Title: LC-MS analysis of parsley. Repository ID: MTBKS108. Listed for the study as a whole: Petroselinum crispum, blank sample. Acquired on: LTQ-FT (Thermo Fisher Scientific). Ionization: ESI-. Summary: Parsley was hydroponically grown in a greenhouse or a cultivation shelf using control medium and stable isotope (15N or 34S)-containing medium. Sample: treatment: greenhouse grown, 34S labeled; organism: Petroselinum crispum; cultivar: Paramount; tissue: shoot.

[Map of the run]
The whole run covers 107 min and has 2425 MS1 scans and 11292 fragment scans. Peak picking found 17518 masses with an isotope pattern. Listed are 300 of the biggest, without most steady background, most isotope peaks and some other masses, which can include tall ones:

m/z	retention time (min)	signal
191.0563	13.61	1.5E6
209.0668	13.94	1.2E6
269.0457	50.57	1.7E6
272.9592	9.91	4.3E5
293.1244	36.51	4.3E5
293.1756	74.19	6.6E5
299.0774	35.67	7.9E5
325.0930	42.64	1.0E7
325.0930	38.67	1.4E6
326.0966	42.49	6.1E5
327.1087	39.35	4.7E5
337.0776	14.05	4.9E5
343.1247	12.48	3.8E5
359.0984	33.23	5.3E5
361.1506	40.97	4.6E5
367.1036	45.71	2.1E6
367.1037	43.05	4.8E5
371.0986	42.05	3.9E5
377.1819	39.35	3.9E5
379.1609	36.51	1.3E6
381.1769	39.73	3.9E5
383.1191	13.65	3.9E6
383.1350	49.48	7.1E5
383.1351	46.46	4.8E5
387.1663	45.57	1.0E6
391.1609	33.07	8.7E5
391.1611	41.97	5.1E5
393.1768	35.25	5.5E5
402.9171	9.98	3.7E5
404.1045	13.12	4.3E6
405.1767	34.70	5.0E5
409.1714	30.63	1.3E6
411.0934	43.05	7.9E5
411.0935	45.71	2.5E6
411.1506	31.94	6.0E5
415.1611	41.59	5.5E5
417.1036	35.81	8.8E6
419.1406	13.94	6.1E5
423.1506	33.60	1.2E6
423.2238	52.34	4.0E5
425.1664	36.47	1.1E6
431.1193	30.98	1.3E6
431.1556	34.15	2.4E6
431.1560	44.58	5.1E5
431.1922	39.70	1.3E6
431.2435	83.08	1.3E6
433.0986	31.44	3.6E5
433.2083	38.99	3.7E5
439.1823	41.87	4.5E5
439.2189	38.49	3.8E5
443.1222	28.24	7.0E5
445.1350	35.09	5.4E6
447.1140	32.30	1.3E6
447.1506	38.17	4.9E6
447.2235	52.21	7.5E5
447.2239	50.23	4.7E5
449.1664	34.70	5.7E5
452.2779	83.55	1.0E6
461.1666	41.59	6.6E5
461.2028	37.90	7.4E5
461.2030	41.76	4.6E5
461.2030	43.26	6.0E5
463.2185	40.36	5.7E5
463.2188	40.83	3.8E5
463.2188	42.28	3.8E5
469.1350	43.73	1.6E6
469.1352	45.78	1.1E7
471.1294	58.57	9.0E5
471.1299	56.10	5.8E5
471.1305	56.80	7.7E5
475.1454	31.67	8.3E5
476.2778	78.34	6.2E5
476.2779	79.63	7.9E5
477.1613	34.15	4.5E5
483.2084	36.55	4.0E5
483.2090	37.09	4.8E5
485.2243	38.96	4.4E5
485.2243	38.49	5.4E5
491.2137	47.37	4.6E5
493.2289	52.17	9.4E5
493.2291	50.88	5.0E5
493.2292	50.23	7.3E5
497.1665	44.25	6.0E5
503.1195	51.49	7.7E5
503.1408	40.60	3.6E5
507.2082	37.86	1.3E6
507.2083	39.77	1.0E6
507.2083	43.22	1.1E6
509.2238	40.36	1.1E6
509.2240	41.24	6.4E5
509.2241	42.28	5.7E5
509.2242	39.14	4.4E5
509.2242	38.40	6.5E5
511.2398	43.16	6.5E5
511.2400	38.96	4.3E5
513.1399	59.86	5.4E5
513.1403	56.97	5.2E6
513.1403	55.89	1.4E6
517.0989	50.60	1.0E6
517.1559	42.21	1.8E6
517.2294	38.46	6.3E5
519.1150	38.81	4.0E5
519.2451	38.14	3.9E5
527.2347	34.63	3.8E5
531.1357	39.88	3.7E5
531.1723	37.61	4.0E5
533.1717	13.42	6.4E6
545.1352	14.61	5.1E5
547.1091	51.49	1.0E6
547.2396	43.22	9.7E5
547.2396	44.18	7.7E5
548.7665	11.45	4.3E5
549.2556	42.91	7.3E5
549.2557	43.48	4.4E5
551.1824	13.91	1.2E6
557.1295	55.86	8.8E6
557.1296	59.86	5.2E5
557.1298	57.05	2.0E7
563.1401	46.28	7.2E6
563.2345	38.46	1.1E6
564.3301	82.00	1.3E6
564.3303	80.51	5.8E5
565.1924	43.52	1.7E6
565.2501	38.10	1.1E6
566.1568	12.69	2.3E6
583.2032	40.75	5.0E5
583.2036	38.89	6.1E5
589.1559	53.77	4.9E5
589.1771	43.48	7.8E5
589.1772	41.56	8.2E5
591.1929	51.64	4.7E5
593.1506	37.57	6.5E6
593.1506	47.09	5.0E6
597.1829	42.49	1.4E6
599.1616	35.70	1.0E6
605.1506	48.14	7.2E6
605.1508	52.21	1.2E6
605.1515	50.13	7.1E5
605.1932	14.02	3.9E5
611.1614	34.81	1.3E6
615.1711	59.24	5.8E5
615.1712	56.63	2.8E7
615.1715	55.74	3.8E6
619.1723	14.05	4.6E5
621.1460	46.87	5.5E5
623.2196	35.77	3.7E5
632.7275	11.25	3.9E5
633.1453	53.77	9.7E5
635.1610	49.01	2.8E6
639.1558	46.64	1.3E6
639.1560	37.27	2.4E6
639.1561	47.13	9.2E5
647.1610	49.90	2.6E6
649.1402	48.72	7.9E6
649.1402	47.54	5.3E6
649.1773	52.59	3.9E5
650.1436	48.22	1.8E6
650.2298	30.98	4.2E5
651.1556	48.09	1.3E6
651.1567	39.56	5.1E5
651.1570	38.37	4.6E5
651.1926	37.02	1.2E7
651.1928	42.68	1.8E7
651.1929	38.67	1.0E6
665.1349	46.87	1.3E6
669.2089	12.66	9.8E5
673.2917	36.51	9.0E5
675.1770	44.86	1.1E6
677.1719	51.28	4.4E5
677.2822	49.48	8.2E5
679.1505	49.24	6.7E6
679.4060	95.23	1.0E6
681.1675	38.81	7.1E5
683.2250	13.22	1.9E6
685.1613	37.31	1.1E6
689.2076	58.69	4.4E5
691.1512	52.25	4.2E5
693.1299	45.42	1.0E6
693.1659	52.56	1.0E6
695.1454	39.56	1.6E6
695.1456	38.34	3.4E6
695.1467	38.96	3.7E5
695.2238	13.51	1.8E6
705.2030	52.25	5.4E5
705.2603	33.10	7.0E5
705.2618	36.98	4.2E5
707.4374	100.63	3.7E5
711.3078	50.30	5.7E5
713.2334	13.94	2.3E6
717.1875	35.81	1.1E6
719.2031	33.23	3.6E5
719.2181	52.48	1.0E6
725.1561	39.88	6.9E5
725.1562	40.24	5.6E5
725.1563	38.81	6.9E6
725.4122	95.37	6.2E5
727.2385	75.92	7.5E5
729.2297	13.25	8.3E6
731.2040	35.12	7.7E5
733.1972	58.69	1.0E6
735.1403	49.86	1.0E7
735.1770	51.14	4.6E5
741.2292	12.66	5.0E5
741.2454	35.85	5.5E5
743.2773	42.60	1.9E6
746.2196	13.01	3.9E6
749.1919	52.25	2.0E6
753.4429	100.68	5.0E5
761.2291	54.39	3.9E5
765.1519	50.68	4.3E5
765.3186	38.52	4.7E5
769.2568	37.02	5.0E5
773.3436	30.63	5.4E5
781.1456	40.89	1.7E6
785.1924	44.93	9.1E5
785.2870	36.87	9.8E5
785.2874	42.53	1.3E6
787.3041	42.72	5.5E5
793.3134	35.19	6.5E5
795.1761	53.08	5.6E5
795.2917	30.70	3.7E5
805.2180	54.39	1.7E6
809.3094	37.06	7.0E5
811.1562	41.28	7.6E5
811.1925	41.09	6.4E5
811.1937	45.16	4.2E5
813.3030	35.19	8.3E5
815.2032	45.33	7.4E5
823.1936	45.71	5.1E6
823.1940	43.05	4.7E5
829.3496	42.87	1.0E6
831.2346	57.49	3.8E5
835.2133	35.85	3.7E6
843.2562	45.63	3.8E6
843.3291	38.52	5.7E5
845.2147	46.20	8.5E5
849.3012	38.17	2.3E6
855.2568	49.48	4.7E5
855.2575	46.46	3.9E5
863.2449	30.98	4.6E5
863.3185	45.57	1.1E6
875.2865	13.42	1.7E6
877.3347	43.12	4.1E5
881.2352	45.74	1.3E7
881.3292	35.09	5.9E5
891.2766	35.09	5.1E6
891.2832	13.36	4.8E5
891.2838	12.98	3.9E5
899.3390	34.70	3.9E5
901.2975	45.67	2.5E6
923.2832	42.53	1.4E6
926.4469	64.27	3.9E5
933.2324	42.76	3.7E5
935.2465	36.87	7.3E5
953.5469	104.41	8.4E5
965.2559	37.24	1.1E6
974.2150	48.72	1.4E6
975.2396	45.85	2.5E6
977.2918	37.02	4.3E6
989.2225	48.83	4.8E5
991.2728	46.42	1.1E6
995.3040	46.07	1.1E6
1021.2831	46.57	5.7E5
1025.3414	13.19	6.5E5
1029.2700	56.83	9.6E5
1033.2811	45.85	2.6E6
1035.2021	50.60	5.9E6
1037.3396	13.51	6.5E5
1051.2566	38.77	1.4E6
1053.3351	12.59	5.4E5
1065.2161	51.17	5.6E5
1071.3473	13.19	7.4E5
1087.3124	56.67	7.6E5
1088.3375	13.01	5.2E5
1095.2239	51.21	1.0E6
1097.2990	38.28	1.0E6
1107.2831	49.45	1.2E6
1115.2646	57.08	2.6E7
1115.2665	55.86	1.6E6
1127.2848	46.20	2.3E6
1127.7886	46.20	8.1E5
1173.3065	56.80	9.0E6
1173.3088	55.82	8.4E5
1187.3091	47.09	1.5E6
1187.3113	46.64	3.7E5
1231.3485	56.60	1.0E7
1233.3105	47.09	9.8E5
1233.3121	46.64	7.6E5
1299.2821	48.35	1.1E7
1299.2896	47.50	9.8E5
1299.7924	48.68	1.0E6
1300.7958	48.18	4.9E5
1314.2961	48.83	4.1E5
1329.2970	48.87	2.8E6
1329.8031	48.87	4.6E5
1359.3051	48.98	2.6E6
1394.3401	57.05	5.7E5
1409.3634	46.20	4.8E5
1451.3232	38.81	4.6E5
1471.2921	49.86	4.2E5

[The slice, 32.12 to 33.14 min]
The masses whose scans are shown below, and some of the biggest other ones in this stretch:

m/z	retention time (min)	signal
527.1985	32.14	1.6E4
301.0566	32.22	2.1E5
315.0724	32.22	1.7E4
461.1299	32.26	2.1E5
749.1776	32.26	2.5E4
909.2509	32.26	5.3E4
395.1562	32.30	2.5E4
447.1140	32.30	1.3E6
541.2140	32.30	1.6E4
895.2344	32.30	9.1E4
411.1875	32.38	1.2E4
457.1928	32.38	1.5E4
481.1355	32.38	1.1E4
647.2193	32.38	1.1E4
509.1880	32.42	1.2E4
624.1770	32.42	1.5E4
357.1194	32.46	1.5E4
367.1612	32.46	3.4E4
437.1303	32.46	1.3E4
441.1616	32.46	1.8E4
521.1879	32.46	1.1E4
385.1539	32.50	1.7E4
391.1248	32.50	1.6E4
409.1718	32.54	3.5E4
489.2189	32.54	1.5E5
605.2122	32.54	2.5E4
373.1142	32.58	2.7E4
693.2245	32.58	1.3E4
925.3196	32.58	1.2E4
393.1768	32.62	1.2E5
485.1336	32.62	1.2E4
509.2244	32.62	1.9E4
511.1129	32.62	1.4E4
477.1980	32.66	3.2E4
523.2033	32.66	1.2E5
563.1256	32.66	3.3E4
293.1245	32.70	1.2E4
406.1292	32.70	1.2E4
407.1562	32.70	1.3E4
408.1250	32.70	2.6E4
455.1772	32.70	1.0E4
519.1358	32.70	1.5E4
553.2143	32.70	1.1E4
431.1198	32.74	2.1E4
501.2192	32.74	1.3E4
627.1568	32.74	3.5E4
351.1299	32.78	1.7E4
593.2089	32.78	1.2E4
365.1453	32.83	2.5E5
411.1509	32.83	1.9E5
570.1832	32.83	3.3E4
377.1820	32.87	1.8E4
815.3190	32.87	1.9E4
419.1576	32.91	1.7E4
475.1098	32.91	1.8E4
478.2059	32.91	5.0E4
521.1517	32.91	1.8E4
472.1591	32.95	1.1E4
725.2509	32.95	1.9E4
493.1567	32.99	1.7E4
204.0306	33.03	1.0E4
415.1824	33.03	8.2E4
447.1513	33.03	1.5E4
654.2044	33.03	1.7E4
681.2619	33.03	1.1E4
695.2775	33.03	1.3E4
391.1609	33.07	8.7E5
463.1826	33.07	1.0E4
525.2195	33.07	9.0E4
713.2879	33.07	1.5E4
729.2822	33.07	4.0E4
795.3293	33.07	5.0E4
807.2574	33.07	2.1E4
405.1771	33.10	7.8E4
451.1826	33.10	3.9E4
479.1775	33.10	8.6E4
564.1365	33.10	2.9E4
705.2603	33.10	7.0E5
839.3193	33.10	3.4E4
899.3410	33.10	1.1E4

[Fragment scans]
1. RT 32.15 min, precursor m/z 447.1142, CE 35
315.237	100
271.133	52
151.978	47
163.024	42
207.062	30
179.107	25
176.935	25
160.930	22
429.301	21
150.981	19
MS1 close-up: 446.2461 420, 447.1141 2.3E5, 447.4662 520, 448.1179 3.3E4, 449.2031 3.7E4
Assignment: The ion is C18H23O13-. This scan alone may not settle the call. Some main peaks are unassigned, so the spectrum may be mixed.

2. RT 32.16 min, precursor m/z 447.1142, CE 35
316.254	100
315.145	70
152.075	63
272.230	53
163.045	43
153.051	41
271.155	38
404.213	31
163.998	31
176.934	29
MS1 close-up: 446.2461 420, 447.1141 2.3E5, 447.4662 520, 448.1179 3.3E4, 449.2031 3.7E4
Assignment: The ion is C18H23O13-. This scan alone may not settle the call. Some main peaks are unassigned, so the spectrum may be mixed.

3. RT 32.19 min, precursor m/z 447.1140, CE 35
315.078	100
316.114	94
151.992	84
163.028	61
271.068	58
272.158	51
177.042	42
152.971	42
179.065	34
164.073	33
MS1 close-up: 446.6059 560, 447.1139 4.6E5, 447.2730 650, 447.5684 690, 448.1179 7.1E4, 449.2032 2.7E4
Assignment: The ion is C18H23O13-. This scan alone may not settle the call. Some main peaks are unassigned, so the spectrum may be mixed.

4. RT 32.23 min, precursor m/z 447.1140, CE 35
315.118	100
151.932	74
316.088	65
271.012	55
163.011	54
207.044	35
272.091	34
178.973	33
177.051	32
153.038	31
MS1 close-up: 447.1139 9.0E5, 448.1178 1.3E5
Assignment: The ion is C18H23O13-. This scan alone may not settle the call. Some main peaks are unassigned, so the spectrum may be mixed.

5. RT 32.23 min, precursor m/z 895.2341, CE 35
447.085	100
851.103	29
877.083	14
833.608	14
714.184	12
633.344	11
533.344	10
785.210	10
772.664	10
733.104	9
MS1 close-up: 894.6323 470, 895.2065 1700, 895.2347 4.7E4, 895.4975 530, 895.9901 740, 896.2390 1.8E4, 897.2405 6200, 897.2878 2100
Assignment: Best ion formula, uncertain: C36H47O26-. This ion alone may not settle the call. Estimated probability 0.62.

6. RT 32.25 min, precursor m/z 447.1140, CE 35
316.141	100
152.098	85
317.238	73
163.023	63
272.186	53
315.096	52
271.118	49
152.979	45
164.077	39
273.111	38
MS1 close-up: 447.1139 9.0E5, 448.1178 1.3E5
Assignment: The ion is C18H23O13-. This scan alone may not settle the call. Some main peaks are unassigned, so the spectrum may be mixed.

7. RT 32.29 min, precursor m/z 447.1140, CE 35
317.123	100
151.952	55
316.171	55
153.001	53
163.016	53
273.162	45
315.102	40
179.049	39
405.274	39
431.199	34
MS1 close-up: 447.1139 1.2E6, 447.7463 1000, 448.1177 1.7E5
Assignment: The ion is C18H23O13-. This scan alone may not settle the call. Some main peaks are unassigned, so the spectrum may be mixed.

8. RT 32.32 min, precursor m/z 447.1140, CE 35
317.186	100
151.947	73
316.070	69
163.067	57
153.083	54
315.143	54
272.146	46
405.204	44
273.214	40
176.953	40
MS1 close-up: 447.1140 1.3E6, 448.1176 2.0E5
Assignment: The ion is C18H23O13-. This scan alone may not settle the call. Some main peaks are unassigned, so the spectrum may be mixed.

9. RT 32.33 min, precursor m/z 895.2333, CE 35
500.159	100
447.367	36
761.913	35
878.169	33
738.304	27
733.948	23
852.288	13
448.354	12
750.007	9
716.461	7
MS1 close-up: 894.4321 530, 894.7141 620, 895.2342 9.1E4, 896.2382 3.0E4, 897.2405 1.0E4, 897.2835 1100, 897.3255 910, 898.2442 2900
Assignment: Best ion formula, uncertain: C36H47O26-. This ion alone may not settle the call. Some main peaks are unassigned, so the spectrum may be mixed.

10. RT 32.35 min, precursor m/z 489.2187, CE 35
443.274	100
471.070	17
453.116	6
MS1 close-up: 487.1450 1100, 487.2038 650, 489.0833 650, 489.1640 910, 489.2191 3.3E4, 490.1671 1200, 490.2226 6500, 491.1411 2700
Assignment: The ion is C25H29N8OS-. This scan alone may not settle the call. Some main peaks are unassigned, so the spectrum may be mixed.

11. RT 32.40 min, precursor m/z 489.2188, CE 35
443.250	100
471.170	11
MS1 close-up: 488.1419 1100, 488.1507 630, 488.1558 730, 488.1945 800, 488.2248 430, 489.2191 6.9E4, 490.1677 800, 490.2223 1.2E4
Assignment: The ion is C25H29N8OS-. This scan alone may not settle the call. Some main peaks are unassigned, so the spectrum may be mixed.

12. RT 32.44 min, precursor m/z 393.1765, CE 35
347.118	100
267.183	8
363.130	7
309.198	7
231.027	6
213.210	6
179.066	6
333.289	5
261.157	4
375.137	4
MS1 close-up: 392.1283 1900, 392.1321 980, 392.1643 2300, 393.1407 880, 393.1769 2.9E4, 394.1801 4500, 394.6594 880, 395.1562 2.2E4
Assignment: Best ion formula, uncertain: C17H29O10-. This scan alone may not settle the call. Some main peaks are unassigned, so the spectrum may be mixed.

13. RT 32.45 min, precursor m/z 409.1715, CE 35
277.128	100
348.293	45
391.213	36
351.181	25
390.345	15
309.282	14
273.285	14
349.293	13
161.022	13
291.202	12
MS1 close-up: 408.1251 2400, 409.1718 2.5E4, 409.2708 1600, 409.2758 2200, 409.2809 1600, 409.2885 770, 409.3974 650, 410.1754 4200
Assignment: Best ion formula, uncertain: C17H29O11-. Some main peaks are unassigned, so the spectrum may be mixed.

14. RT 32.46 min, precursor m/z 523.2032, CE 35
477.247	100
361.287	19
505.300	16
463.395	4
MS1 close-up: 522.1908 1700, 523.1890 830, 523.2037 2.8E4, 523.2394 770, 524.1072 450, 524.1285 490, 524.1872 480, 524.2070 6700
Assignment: The ion is C22H35O14-. This scan alone may not settle the call. Some main peaks are unassigned, so the spectrum may be mixed.

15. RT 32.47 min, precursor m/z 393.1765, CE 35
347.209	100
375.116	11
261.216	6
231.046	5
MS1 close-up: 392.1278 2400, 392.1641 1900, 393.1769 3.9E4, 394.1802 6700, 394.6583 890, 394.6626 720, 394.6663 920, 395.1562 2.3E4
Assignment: Best ion formula, uncertain: C17H29O10-. This scan alone may not settle the call. Some main peaks are unassigned, so the spectrum may be mixed.

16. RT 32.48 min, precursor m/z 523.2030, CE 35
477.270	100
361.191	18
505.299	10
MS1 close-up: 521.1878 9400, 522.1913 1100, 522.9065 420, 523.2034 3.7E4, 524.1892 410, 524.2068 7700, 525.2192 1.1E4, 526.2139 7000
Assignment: The ion is C22H35O14-. This scan alone may not settle the call. Some main peaks are unassigned, so the spectrum may be mixed.

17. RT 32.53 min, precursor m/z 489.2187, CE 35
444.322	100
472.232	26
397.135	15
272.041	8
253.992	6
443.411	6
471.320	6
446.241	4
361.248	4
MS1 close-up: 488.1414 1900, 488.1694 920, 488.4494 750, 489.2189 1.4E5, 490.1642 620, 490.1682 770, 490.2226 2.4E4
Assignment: The ion is C25H29N8OS-. This scan alone may not settle the call. Some main peaks are unassigned, so the spectrum may be mixed.

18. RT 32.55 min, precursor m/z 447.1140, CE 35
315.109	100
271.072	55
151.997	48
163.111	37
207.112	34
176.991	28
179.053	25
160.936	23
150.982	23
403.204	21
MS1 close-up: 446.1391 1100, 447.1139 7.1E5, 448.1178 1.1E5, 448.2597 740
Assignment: The ion is C18H23O13-. This scan alone may not settle the call. Some main peaks are unassigned, so the spectrum may be mixed.

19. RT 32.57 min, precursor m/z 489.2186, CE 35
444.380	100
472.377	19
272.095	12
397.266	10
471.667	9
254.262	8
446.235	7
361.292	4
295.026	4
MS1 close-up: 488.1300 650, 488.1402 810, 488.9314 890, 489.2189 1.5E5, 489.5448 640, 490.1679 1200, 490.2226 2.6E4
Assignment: The ion is C25H29N8OS-. This scan alone may not settle the call. Some main peaks are unassigned, so the spectrum may be mixed.

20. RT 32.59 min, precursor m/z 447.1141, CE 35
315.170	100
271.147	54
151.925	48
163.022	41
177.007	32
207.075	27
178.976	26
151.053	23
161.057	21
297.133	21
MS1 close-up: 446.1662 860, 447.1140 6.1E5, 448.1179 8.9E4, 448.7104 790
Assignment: The ion is C18H23O13-. This scan alone may not settle the call. Some main peaks are unassigned, so the spectrum may be mixed.

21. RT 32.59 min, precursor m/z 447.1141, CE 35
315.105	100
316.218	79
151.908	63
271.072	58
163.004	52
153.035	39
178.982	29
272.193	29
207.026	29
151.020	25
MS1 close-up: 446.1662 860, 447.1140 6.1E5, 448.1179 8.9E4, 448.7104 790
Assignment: The ion is C18H23O13-. This scan alone may not settle the call.

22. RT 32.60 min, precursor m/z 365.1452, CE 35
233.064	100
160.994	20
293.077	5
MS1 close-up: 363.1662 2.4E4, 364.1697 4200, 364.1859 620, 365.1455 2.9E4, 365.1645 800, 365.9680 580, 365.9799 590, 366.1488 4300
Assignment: The ion is C15H25O10-. This scan alone may not settle the call.

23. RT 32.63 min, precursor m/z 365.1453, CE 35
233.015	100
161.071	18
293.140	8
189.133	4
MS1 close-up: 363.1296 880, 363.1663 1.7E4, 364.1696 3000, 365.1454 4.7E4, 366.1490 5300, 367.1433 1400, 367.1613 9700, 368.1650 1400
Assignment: The ion is C15H25O10-. This scan alone may not settle the call. Some main peaks are unassigned, so the spectrum may be mixed.

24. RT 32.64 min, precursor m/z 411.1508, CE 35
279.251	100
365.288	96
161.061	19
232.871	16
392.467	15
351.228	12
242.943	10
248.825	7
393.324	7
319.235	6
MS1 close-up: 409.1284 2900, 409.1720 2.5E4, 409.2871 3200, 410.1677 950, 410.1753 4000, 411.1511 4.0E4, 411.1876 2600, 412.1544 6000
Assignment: The ion is C16H27O12-. This ion alone may not settle the call. Some main peaks are unassigned, so the spectrum may be mixed.

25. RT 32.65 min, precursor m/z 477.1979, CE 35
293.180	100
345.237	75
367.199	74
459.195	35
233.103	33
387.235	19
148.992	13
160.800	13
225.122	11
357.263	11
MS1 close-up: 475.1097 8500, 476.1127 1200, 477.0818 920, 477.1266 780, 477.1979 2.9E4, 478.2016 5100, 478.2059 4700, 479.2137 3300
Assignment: Best ion formula, uncertain: C21H33O12-. This ion alone may not settle the call.

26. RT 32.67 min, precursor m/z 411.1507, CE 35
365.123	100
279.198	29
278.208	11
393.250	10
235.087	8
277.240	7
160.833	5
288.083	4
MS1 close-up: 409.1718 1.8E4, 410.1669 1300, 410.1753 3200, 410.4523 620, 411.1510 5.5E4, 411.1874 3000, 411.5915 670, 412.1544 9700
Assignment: The ion is C16H27O12-. This ion alone may not settle the call. Some main peaks are unassigned, so the spectrum may be mixed.

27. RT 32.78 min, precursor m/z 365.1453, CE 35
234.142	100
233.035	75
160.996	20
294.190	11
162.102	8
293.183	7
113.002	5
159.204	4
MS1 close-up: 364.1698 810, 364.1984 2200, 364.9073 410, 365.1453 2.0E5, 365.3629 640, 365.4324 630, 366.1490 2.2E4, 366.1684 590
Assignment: Best ion formula, uncertain: C15H25O10-. This ion alone may not settle the call. Some main peaks are unassigned, so the spectrum may be mixed.

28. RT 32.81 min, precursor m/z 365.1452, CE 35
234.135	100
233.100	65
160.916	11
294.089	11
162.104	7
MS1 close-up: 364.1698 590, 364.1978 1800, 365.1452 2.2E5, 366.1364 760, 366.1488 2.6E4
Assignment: Best ion formula, uncertain: C15H25O10-. This ion alone may not settle the call. Some main peaks are unassigned, so the spectrum may be mixed.

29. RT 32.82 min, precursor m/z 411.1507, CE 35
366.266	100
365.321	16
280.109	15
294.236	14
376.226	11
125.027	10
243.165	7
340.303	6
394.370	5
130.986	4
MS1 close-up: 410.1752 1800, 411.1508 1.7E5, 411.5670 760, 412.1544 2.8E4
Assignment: Best ion formula, uncertain: C16H27O12-. This scan alone may not settle the call. Some main peaks are unassigned, so the spectrum may be mixed.

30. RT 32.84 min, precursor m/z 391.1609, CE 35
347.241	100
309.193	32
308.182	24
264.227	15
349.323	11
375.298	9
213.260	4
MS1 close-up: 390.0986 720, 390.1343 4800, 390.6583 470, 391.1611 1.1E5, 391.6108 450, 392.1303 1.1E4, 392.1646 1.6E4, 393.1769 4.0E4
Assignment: Best ion formula, uncertain: C17H27O10-. This scan alone may not settle the call. Some main peaks are unassigned, so the spectrum may be mixed.

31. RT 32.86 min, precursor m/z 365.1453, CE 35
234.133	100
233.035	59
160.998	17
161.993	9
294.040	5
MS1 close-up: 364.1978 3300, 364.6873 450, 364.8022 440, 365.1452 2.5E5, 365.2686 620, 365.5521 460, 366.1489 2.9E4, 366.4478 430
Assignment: Best ion formula, uncertain: C15H25O10-. This ion alone may not settle the call.

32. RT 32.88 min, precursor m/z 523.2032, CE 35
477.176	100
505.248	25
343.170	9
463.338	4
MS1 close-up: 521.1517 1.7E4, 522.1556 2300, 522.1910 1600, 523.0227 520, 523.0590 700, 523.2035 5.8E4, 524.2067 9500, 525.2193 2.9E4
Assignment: The ion is C22H35O14-. This scan alone may not settle the call. Some main peaks are unassigned, so the spectrum may be mixed.

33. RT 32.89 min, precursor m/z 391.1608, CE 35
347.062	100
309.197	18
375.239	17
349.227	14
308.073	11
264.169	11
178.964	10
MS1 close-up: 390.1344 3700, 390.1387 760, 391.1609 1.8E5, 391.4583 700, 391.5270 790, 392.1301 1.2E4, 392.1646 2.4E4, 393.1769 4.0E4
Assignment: Best ion formula, uncertain: C17H27O10-. This scan alone may not settle the call. Some main peaks are unassigned, so the spectrum may be mixed.

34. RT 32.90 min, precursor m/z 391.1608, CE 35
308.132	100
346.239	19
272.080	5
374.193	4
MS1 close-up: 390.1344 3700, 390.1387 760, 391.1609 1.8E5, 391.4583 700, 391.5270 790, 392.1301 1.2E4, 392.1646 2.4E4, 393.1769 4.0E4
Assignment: Best ion formula, uncertain: C17H27O10-. This scan alone may not settle the call. Some main peaks are unassigned, so the spectrum may be mixed.

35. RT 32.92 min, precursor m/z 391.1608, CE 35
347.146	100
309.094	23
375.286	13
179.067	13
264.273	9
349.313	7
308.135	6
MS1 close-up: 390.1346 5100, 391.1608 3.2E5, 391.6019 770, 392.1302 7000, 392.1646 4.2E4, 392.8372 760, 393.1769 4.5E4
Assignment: Best ion formula, uncertain: C17H27O10-. This scan alone may not settle the call. Some main peaks are unassigned, so the spectrum may be mixed.

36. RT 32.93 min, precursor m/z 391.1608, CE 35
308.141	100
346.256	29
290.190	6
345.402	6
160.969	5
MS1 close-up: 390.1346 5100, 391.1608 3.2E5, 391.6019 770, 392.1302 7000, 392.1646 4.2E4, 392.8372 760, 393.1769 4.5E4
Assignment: Best ion formula, uncertain: C17H27O10-. This scan alone may not settle the call. Some main peaks are unassigned, so the spectrum may be mixed.

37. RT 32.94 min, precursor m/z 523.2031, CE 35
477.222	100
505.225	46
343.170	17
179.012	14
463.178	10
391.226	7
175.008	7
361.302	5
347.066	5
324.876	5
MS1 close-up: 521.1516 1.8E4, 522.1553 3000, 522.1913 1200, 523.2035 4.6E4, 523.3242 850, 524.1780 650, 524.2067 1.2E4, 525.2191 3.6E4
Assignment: The ion is C22H35O14-. This scan alone may not settle the call. Some main peaks are unassigned, so the spectrum may be mixed.

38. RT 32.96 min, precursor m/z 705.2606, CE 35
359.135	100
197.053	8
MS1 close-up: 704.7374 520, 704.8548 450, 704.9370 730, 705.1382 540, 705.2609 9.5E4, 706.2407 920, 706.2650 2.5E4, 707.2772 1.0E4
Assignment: Best ion formula, uncertain: C31H45O18-. This scan alone may not settle the call. Estimated probability 0.83.
Peak assignments: 359.135 = C16H23O9-

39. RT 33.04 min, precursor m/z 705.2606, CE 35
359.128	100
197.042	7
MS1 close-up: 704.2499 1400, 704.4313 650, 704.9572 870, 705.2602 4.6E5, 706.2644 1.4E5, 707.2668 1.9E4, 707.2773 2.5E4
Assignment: Best ion formula, uncertain: C31H45O18-. This scan alone may not settle the call. Estimated probability 0.83.
Peak assignments: 359.128 = C23H19O4-

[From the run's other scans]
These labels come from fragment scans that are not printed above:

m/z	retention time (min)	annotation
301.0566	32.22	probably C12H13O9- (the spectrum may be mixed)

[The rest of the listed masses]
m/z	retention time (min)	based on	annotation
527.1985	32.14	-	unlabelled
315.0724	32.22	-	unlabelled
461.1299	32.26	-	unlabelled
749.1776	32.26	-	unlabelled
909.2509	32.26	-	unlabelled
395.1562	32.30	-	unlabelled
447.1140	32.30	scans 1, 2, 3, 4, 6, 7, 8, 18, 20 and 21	probably C18H23O13- (the spectrum may be mixed)
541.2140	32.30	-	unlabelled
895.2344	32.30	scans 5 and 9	tentatively C36H47O26-
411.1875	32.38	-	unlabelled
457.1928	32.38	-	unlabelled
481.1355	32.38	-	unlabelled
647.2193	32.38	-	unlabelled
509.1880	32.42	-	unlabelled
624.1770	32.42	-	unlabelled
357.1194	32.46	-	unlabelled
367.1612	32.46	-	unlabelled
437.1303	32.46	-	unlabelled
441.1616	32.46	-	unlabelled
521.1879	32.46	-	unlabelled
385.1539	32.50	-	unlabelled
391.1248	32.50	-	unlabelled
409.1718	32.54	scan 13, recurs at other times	tentatively C17H29O11- (the spectrum may be mixed) (perhaps background, or a peak's tail)
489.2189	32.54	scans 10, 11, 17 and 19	probably C25H29N8OS- (the spectrum may be mixed)
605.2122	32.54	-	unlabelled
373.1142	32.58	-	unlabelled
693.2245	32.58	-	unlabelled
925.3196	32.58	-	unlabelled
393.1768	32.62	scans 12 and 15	tentatively C17H29O10- (the spectrum may be mixed)
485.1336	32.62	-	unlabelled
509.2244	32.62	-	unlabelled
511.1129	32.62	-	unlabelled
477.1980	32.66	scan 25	tentatively C21H33O12-
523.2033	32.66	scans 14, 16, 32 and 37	probably C22H35O14- (the spectrum may be mixed)
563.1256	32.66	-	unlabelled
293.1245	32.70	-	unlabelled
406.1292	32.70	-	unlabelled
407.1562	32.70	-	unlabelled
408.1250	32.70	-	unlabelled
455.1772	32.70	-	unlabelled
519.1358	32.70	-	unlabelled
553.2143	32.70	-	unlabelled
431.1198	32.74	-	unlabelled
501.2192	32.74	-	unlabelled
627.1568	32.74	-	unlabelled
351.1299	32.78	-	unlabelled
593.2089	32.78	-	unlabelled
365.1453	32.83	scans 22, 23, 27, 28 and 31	probably C15H25O10-
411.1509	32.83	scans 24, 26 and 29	probably C16H27O12- (the spectrum may be mixed)
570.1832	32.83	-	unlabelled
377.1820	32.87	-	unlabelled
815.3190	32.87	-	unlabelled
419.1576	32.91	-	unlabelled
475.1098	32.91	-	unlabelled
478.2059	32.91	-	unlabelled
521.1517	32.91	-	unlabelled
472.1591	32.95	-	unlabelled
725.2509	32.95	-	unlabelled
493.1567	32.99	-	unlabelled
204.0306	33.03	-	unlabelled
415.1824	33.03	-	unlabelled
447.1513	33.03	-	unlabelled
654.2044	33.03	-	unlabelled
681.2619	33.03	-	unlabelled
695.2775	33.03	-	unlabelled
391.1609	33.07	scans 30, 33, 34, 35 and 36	tentatively C17H27O10- (the spectrum may be mixed)
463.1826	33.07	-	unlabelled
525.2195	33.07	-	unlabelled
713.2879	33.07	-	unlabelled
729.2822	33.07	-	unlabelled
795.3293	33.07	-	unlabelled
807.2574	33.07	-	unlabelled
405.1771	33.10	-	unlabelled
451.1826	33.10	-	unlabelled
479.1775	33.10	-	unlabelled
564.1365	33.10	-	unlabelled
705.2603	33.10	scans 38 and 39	tentatively C31H45O18-
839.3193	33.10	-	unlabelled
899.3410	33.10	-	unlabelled